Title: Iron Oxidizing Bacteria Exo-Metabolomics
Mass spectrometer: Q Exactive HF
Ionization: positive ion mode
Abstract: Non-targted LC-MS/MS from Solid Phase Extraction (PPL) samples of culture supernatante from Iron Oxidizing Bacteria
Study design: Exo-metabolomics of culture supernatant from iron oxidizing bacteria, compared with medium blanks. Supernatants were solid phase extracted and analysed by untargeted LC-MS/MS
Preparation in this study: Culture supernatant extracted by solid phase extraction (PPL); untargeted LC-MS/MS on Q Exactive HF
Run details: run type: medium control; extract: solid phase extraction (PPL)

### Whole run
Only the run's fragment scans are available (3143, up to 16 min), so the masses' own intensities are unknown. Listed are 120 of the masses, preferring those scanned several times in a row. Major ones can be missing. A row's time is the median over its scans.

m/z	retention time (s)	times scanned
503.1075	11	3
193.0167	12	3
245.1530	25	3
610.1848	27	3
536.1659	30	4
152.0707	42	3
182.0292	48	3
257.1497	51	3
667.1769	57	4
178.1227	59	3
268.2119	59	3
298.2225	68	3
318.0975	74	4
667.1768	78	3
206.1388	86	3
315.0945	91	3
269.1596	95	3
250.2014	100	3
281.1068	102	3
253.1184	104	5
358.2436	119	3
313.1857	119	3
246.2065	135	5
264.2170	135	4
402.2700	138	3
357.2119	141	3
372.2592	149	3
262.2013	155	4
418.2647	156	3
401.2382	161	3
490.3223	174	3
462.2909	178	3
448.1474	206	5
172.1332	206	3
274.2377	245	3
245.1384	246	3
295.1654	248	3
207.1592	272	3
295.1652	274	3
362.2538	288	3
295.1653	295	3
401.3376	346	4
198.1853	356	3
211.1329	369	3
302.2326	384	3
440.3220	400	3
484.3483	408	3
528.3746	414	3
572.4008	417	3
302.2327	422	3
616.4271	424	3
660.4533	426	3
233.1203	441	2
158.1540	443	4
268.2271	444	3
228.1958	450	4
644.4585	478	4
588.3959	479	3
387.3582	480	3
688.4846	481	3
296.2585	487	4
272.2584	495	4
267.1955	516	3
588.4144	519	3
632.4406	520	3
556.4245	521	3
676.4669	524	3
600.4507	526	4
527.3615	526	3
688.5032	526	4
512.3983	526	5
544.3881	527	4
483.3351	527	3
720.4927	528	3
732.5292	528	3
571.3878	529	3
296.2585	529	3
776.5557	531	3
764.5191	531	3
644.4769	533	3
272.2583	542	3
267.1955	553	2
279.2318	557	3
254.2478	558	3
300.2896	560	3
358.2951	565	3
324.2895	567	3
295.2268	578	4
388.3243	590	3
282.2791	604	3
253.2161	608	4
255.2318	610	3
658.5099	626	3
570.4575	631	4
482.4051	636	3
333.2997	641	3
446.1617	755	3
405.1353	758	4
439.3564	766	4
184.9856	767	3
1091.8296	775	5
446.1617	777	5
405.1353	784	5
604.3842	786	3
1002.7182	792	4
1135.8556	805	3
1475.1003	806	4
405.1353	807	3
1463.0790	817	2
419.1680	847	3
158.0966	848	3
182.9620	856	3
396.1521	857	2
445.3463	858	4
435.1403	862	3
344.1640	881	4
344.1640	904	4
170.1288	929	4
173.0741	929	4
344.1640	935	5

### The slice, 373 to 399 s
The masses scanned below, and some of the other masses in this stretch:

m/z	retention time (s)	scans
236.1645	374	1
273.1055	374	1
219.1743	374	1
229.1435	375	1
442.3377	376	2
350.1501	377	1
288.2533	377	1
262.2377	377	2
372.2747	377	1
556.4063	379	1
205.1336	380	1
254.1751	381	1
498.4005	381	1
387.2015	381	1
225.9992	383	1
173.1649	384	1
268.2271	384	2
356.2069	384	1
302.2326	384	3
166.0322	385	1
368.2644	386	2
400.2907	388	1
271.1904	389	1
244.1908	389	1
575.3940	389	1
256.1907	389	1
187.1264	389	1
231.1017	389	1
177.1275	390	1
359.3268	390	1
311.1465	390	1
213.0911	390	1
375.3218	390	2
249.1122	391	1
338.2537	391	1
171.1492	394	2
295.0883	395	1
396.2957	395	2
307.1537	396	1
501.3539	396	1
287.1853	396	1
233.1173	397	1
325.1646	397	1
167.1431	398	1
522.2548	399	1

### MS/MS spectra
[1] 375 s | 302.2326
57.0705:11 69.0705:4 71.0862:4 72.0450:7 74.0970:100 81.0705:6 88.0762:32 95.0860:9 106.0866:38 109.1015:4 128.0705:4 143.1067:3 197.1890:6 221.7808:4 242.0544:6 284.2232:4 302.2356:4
Ion formula C16H32NO4+; adduct and structure open.
Annotated peaks: 302.2356 C16H32NO4+ precursor | 128.0705 C6H10NO2+ | 109.1015 C8H13+ | 106.0866 C4H12NO2+ | 95.0860 C7H11+ | 88.0762 C4H10NO+ | 81.0705 C6H9+ | 74.0970 C4H12N+ | 72.0450 C3H6NO+ | 71.0862 C5H11+ | 69.0705 C5H9+ | 57.0705 C4H9+

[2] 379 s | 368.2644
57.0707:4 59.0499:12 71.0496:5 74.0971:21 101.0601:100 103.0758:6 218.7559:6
Ion formula C17H38NO7+; adduct and structure open.
Annotated peaks: 103.0758 C5H11O2+ | 101.0601 C5H9O2+ | 71.0496 C4H7O+ | 59.0499 C3H7O+

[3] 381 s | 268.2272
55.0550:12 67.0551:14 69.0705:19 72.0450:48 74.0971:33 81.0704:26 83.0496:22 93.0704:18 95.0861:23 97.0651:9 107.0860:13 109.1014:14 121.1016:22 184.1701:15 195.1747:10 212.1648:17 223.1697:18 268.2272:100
Ion formula C16H30NO2+; adduct and structure open.
Annotated peaks: 268.2272 C16H30NO2+ precursor | 223.1697 C14H23O2+ (loss of C2H7N) | 212.1648 C12H22NO2+ (loss of C4H8) | 195.1747 C13H23O+ (loss of C3H7NO) | 184.1701 C11H22NO+ (loss of C5H8O) | 121.1016 C9H13+ | 109.1014 C8H13+ | 107.0860 C8H11+ | 97.0651 C6H9O+ | 95.0861 C7H11+ | 93.0704 C7H9+ | 83.0496 C5H7O+ | 81.0704 C6H9+ | 74.0971 C4H12N+ | 72.0450 C3H6NO+ | 69.0705 C5H9+ | 67.0551 C5H7+ | 55.0550 C4H7+

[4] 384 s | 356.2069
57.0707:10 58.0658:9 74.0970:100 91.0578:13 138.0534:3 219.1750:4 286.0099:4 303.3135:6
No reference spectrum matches. Ranked ion formulas (unconfirmed): C18H30NO6+ 0.38. Small ions: 74.0970 C4H12N+.

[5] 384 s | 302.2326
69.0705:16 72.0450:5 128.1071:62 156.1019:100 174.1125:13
Ion C16H32NO4+, likely [M+H]+ of C16H31NO4; structure open.
Annotated peaks: 174.1125 C8H16NO3+ | 156.1019 C8H14NO2+ | 128.1071 C7H14NO+ | 72.0450 C3H6NO+ | 69.0705 C5H9+

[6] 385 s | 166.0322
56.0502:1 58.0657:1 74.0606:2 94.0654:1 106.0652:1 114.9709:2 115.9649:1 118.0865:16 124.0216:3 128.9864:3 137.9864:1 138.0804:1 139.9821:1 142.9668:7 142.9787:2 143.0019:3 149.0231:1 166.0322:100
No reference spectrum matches. Formula: undetermined. Mass differences fit C2H2O to 124.0216. Small ions: 106.0652 C7H8N+, 94.0654 C6H8N+.

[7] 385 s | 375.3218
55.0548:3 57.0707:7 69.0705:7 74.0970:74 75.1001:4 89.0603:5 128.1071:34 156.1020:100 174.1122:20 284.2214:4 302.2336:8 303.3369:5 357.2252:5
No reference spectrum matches. Formula: undetermined. Small ions: 128.1071 C7H14NO+, 74.0970 C4H12N+, 69.0705 C5H9+.

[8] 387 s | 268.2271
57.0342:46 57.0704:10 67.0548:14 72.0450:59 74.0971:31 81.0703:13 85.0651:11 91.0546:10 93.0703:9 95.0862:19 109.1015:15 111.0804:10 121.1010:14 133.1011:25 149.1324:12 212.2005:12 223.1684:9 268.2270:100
Ion formula C16H30NO2+; adduct and structure open.
Annotated peaks: 268.2270 C16H30NO2+ precursor | 149.1324 C11H17+ | 133.1011 C10H13+ | 121.1010 C9H13+ | 111.0804 C7H11O+ | 109.1015 C8H13+ | 95.0862 C7H11+ | 93.0703 C7H9+ | 91.0546 C7H7+ | 85.0651 C5H9O+ | 81.0703 C6H9+ | 74.0971 C4H12N+ | 72.0450 C3H6NO+ | 67.0548 C5H7+ | 57.0704 C4H9+ | 57.0342 C3H5O+

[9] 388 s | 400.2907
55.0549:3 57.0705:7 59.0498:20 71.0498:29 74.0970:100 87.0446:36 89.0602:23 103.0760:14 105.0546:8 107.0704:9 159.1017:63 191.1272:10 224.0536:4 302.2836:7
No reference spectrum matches. Formula: undetermined. Small ions: 159.1017 C8H15O3+, 107.0704 C4H11O3+, 105.0546 C4H9O3+, 103.0760 C5H11O2+, 89.0602 C4H9O2+, 87.0446 C4H7O2+, 74.0970 C4H12N+, 71.0498 C4H7O+, 59.0498 C3H7O+, 57.0705 C4H9+.

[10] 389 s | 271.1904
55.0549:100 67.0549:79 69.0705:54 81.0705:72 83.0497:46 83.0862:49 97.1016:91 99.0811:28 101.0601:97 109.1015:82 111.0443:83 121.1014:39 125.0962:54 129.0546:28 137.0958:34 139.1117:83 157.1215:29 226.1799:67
Ion C15H27O4+, likely [M+H]+ of C15H26O4; structure open.
Annotated peaks: 139.1117 C9H15O+ | 137.0958 C9H13O+ | 129.0546 C6H9O3+ | 125.0962 C8H13O+ | 121.1014 C9H13+ | 111.0443 C6H7O2+ | 109.1015 C8H13+ | 101.0601 C5H9O2+ | 99.0811 C6H11O+ | 97.1016 C7H13+ | 83.0862 C6H11+ | 83.0497 C5H7O+ | 81.0705 C6H9+ | 69.0705 C5H9+ | 67.0549 C5H7+ | 55.0549 C4H7+
Chance of each structure for C15H26O4 [M+H]+: 6-[(Z)-non-2-enoxy]-6-oxohexanoic acid, CCCCCCC=CCOC(=O)CCCCC(=O)O: 10% | other: 90%

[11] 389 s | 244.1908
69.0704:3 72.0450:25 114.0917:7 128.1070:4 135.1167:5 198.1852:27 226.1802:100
Ion C13H26NO3+, likely [M+H]+ of C13H25NO3; structure open. Likely class: Fatty Acyls.
Annotated peaks: 226.1802 C13H24NO2+ (loss of H2O) | 198.1852 C12H24NO+ (loss of CH2O2) | 135.1167 C10H15+ | 128.1070 C7H14NO+ | 114.0917 C6H12NO+ | 72.0450 C3H6NO+
Chance of each structure for C13H25NO3 [M+H]+: 5-(dibutylamino)-5-oxopentanoic acid, CCCCN(CCCC)C(=O)CCCC(=O)O: 52% | 5-[bis(2-methylpropyl)amino]-5-oxopentanoic acid, CC(C)CN(CC(C)C)C(=O)CCCC(=O)O: 5% | other: 43%

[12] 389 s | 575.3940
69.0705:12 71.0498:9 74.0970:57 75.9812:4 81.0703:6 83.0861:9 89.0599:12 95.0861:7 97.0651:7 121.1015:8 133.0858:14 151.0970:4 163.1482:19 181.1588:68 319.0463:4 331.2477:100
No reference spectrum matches. Formula: undetermined. Small ions: 121.1015 C9H13+, 97.0651 C6H9O+, 95.0861 C7H11+, 89.0599 C4H9O2+, 83.0861 C6H11+, 81.0703 C6H9+, 74.0970 C4H12N+, 71.0498 C4H7O+, 69.0705 C5H9+.

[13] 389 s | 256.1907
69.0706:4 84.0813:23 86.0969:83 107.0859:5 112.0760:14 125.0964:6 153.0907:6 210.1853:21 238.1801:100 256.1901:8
Ion C14H26NO3+, likely [M+H]+ of C14H25NO3; structure open.
Annotated peaks: 256.1901 C14H26NO3+ precursor | 238.1801 C14H24NO2+ (loss of H2O) | 210.1853 C13H24NO+ (loss of CH2O2) | 153.0907 C9H13O2+ | 125.0964 C8H13O+ | 112.0760 C6H10NO+ | 107.0859 C8H11+ | 86.0969 C5H12N+ | 84.0813 C5H10N+ | 69.0706 C5H9+
Chance of each structure for C14H25NO3 [M+H]+: O=C(O)CCCCCCCC(=O)N1CCCCC1 (in silico): 20% | other: 80%

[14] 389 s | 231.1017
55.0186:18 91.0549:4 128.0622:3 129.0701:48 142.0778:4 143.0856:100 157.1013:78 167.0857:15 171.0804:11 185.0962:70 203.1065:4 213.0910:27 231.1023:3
Ion formula C14H15O3+; adduct and structure open.
Annotated peaks: 231.1023 C14H15O3+ precursor | 213.0910 C14H13O2+ (loss of H2O) | 185.0962 C13H13O+ (loss of CH2O2) | 171.0804 C12H11O+ (loss of C2H4O2) | 167.0857 C13H11+ (loss of CH2O2 + H2O) | 157.1013 C12H13+ (loss of C2H2O3) | 143.0856 C11H11+ (loss of C3H4O3) | 129.0701 C10H9+ | 91.0549 C7H7+ | 55.0186 C3H3O+

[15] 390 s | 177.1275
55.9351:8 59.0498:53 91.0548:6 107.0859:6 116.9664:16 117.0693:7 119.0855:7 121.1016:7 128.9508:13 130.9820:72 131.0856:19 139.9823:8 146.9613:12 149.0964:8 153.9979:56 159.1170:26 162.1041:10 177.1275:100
Ion C12H17O+, likely [M+H]+ of C12H16O; structure open.

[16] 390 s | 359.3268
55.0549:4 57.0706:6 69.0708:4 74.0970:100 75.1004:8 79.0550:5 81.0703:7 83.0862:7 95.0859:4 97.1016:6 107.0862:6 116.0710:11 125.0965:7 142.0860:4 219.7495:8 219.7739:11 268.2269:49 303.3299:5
Ion formula probably C20H43N2O3+.
Annotated peaks: 125.0965 C8H13O+ | 116.0710 C5H10NO2+ | 107.0862 C8H11+ | 97.1016 C7H13+ | 95.0859 C7H11+ | 83.0862 C6H11+ | 81.0703 C6H9+ | 79.0550 C6H7+ | 74.0970 C4H12N+ | 57.0706 C4H9+ | 55.0549 C4H7+
Chance of each structure for C20H39NO3 [M+NH4]+: N-octadecanoyl-glycine, CCCCCCCCCCCCCCCCCC(=O)NCC(=O)O: 21% | other: 79%

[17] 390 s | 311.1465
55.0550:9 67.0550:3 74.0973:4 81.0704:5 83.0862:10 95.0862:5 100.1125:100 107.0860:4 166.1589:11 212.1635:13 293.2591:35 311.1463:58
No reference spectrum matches. Formula: undetermined. Small ions: 100.1125 C6H14N+, 83.0862 C6H11+, 81.0704 C6H9+.

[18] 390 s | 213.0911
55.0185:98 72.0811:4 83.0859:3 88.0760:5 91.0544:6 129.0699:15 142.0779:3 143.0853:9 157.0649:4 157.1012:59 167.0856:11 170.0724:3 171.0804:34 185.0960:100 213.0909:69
Ion formula C14H13O2+; adduct and structure open.
Annotated peaks: 213.0909 C14H13O2+ precursor | 185.0960 C13H13O+ (loss of CO) | 171.0804 C12H11O+ (loss of C2H2O) | 167.0856 C13H11+ (loss of CH2O2) | 157.1012 C12H13+ (loss of C2O2) | 157.0649 C11H9O+ (loss of C3H4O) | 143.0853 C11H11+ (loss of C3H2O2) | 129.0699 C10H9+ (loss of C4H4O2) | 91.0544 C7H7+ | 55.0185 C3H3O+

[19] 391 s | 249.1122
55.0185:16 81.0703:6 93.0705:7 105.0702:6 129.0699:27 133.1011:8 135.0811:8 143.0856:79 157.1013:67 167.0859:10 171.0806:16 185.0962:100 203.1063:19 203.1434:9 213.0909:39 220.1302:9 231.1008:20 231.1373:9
Ion C14H17O4+, likely [M+H]+ of C14H16O4; structure open.
Annotated peaks: 213.0909 C14H13O2+ (loss of 2 H2O) | 185.0962 C13H13O+ (loss of CH2O2 + H2O) | 171.0806 C12H11O+ (loss of C2H6O3) | 167.0859 C13H11+ | 157.1013 C12H13+ (loss of C2H4O4) | 143.0856 C11H11+ | 135.0811 C9H11O+ | 133.1011 C10H13+ | 129.0699 C10H9+ | 105.0702 C8H9+ | 93.0705 C7H9+ | 81.0703 C6H9+ | 55.0185 C3H3O+

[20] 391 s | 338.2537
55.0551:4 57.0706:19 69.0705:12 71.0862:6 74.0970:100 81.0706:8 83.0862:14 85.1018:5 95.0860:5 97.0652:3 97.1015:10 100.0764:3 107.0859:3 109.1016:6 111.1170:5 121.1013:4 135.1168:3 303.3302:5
Ion formula probably C16H36NO6+.
Annotated peaks: 111.1170 C8H15+ | 109.1016 C8H13+ | 97.1015 C7H13+ | 95.0860 C7H11+ | 85.1018 C6H13+ | 83.0862 C6H11+ | 81.0706 C6H9+ | 74.0970 C4H12N+ | 71.0862 C5H11+ | 69.0705 C5H9+ | 57.0706 C4H9+ | 55.0551 C4H7+

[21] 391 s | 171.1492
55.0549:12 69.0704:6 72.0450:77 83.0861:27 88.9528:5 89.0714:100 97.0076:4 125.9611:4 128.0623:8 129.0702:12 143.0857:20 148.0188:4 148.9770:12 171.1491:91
Ion C9H19N2O+, likely [M+H]+ of C9H18N2O; structure open.
Annotated peaks: 171.1491 C9H19N2O+ precursor | 89.0714 C3H9N2O+ (loss of C6H10) | 83.0861 C6H11+ (loss of C3H8N2O) | 72.0450 C3H6NO+ (loss of C6H13N) | 69.0704 C5H9+ | 55.0549 C4H7+
Chance of each structure for C9H18N2O [M+H]+: 3-Cyclohexyl-1,1-dimethylurea, CN(C)C(=O)NC1CCCCC1: 49% | other: 51%

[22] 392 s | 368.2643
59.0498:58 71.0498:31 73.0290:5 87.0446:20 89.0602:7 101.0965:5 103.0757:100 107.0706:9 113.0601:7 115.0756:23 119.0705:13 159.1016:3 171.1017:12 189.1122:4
Ion C17H38NO7+, likely [M+NH4]+ of C17H34O7; structure open.
Annotated peaks: 171.1017 C9H15O3+ | 119.0705 C5H11O3+ | 115.0756 C6H11O2+ | 113.0601 C6H9O2+ | 107.0706 C4H11O3+ | 103.0757 C5H11O2+ | 101.0965 C6H13O+ | 89.0602 C4H9O2+ | 87.0446 C4H7O2+ | 73.0290 C3H5O2+ | 71.0498 C4H7O+ | 59.0498 C3H7O+

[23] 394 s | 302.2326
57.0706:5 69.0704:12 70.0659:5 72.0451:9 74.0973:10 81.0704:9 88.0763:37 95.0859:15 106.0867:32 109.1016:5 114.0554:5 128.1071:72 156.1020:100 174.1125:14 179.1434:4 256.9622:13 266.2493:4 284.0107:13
Ion formula C16H32NO4+; adduct and structure open.
Annotated peaks: 174.1125 C8H16NO3+ | 156.1020 C8H14NO2+ | 128.1071 C7H14NO+ | 114.0554 C5H8NO2+ | 109.1016 C8H13+ | 106.0867 C4H12NO2+ | 95.0859 C7H11+ | 88.0763 C4H10NO+ | 81.0704 C6H9+ | 74.0973 C4H12N+ | 72.0451 C3H6NO+ | 70.0659 C4H8N+ | 69.0704 C5H9+ | 57.0706 C4H9+

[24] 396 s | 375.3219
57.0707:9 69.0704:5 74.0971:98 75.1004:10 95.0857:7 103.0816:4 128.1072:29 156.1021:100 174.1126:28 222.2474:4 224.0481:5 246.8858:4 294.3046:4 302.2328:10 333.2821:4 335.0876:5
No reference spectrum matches. Ranked ion formulas (unconfirmed): C20H43N2O4+ 0.87. If C20H43N2O4+: fragment formulas: 302.2328 C16H32NO4+, 174.1126 C8H16NO3+, 156.1021 C8H14NO2+, 128.1072 C7H14NO+, 95.0857 C7H11+, 74.0971 C4H12N+, 69.0704 C5H9+, 57.0707 C4H9+.

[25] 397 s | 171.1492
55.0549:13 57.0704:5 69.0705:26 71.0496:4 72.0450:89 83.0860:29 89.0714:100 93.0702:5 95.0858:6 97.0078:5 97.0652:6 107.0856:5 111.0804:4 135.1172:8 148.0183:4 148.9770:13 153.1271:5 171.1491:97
[M+H]+ of C9H18N2O; a weak lead is 3-Cyclohexyl-1,1-dimethylurea, CN(C)C(=O)NC1CCCCC1 or something close to it.
Annotated peaks: 171.1491 C9H19N2O+ precursor | 107.0856 C8H11+ | 97.0652 C6H9O+ (loss of C3H10N2) | 95.0858 C7H11+ (loss of C2H8N2O) | 93.0702 C7H9+ | 89.0714 C3H9N2O+ (loss of C6H10) | 83.0860 C6H11+ (loss of C3H8N2O) | 72.0450 C3H6NO+ (loss of C6H13N) | 71.0496 C4H7O+ | 69.0705 C5H9+ | 57.0704 C4H9+ | 55.0549 C4H7+
Chance of each structure for C9H18N2O [M+H]+: 3-Cyclohexyl-1,1-dimethylurea, CN(C)C(=O)NC1CCCCC1: 30% | other: 70%

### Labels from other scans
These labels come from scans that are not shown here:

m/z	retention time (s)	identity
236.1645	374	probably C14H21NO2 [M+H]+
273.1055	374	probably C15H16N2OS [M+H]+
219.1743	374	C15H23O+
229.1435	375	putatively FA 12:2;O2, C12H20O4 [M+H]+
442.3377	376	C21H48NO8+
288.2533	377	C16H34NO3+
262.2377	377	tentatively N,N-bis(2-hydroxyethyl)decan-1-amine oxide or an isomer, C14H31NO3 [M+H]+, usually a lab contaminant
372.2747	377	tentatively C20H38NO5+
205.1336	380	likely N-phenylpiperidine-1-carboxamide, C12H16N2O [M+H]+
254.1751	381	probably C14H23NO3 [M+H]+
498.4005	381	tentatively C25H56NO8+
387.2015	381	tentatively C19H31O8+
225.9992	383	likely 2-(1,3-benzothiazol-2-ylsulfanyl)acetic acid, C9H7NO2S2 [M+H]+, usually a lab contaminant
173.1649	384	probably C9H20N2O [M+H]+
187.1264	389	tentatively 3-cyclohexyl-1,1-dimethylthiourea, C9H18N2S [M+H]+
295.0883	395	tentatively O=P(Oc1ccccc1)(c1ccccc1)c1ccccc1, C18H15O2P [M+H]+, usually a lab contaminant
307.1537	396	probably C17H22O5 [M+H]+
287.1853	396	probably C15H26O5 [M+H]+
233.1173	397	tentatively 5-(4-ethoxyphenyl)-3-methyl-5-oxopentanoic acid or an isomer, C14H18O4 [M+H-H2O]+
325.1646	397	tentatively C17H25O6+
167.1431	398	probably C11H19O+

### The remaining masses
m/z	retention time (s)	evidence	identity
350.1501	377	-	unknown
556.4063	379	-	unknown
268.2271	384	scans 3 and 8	C16H30NO2+
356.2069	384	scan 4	unknown
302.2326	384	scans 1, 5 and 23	probably C16H31NO4 [M+H]+
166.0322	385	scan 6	unknown
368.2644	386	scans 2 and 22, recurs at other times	probably C17H34O7 [M+NH4]+ (perhaps background, or a peak's tail)
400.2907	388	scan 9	unknown
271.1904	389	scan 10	probably C15H26O4 [M+H]+
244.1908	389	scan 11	probably C13H25NO3 [M+H]+
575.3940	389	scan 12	unknown
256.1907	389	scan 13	probably C14H25NO3 [M+H]+
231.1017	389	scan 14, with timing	probably [M+H-H2O]+ of the molecule that gives 249.1122 (C14H16O4)
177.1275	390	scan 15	probably C12H16O [M+H]+
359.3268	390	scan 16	tentatively C20H43N2O3+
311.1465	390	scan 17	unknown
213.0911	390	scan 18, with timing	probably [M+H-2H2O]+ of the molecule that gives 249.1122 (C14H16O4)
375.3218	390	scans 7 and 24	unknown
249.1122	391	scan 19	probably C14H16O4 [M+H]+
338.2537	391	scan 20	tentatively C16H36NO6+
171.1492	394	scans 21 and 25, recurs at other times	tentatively 3-Cyclohexyl-1,1-dimethylurea or an isomer, C9H18N2O [M+H]+ (perhaps background, or a peak's tail)
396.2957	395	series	probably an ethoxylated polymer, one of a series 44.026 Da apart in neutral mass
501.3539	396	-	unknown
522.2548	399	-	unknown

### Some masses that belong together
- At 391 s, 3 masses probably come from one molecule, C14H16O4: 249.1122 [M+H]+, 231.1017 [M+H-H2O]+ and 213.0911 [M+H-2H2O]+.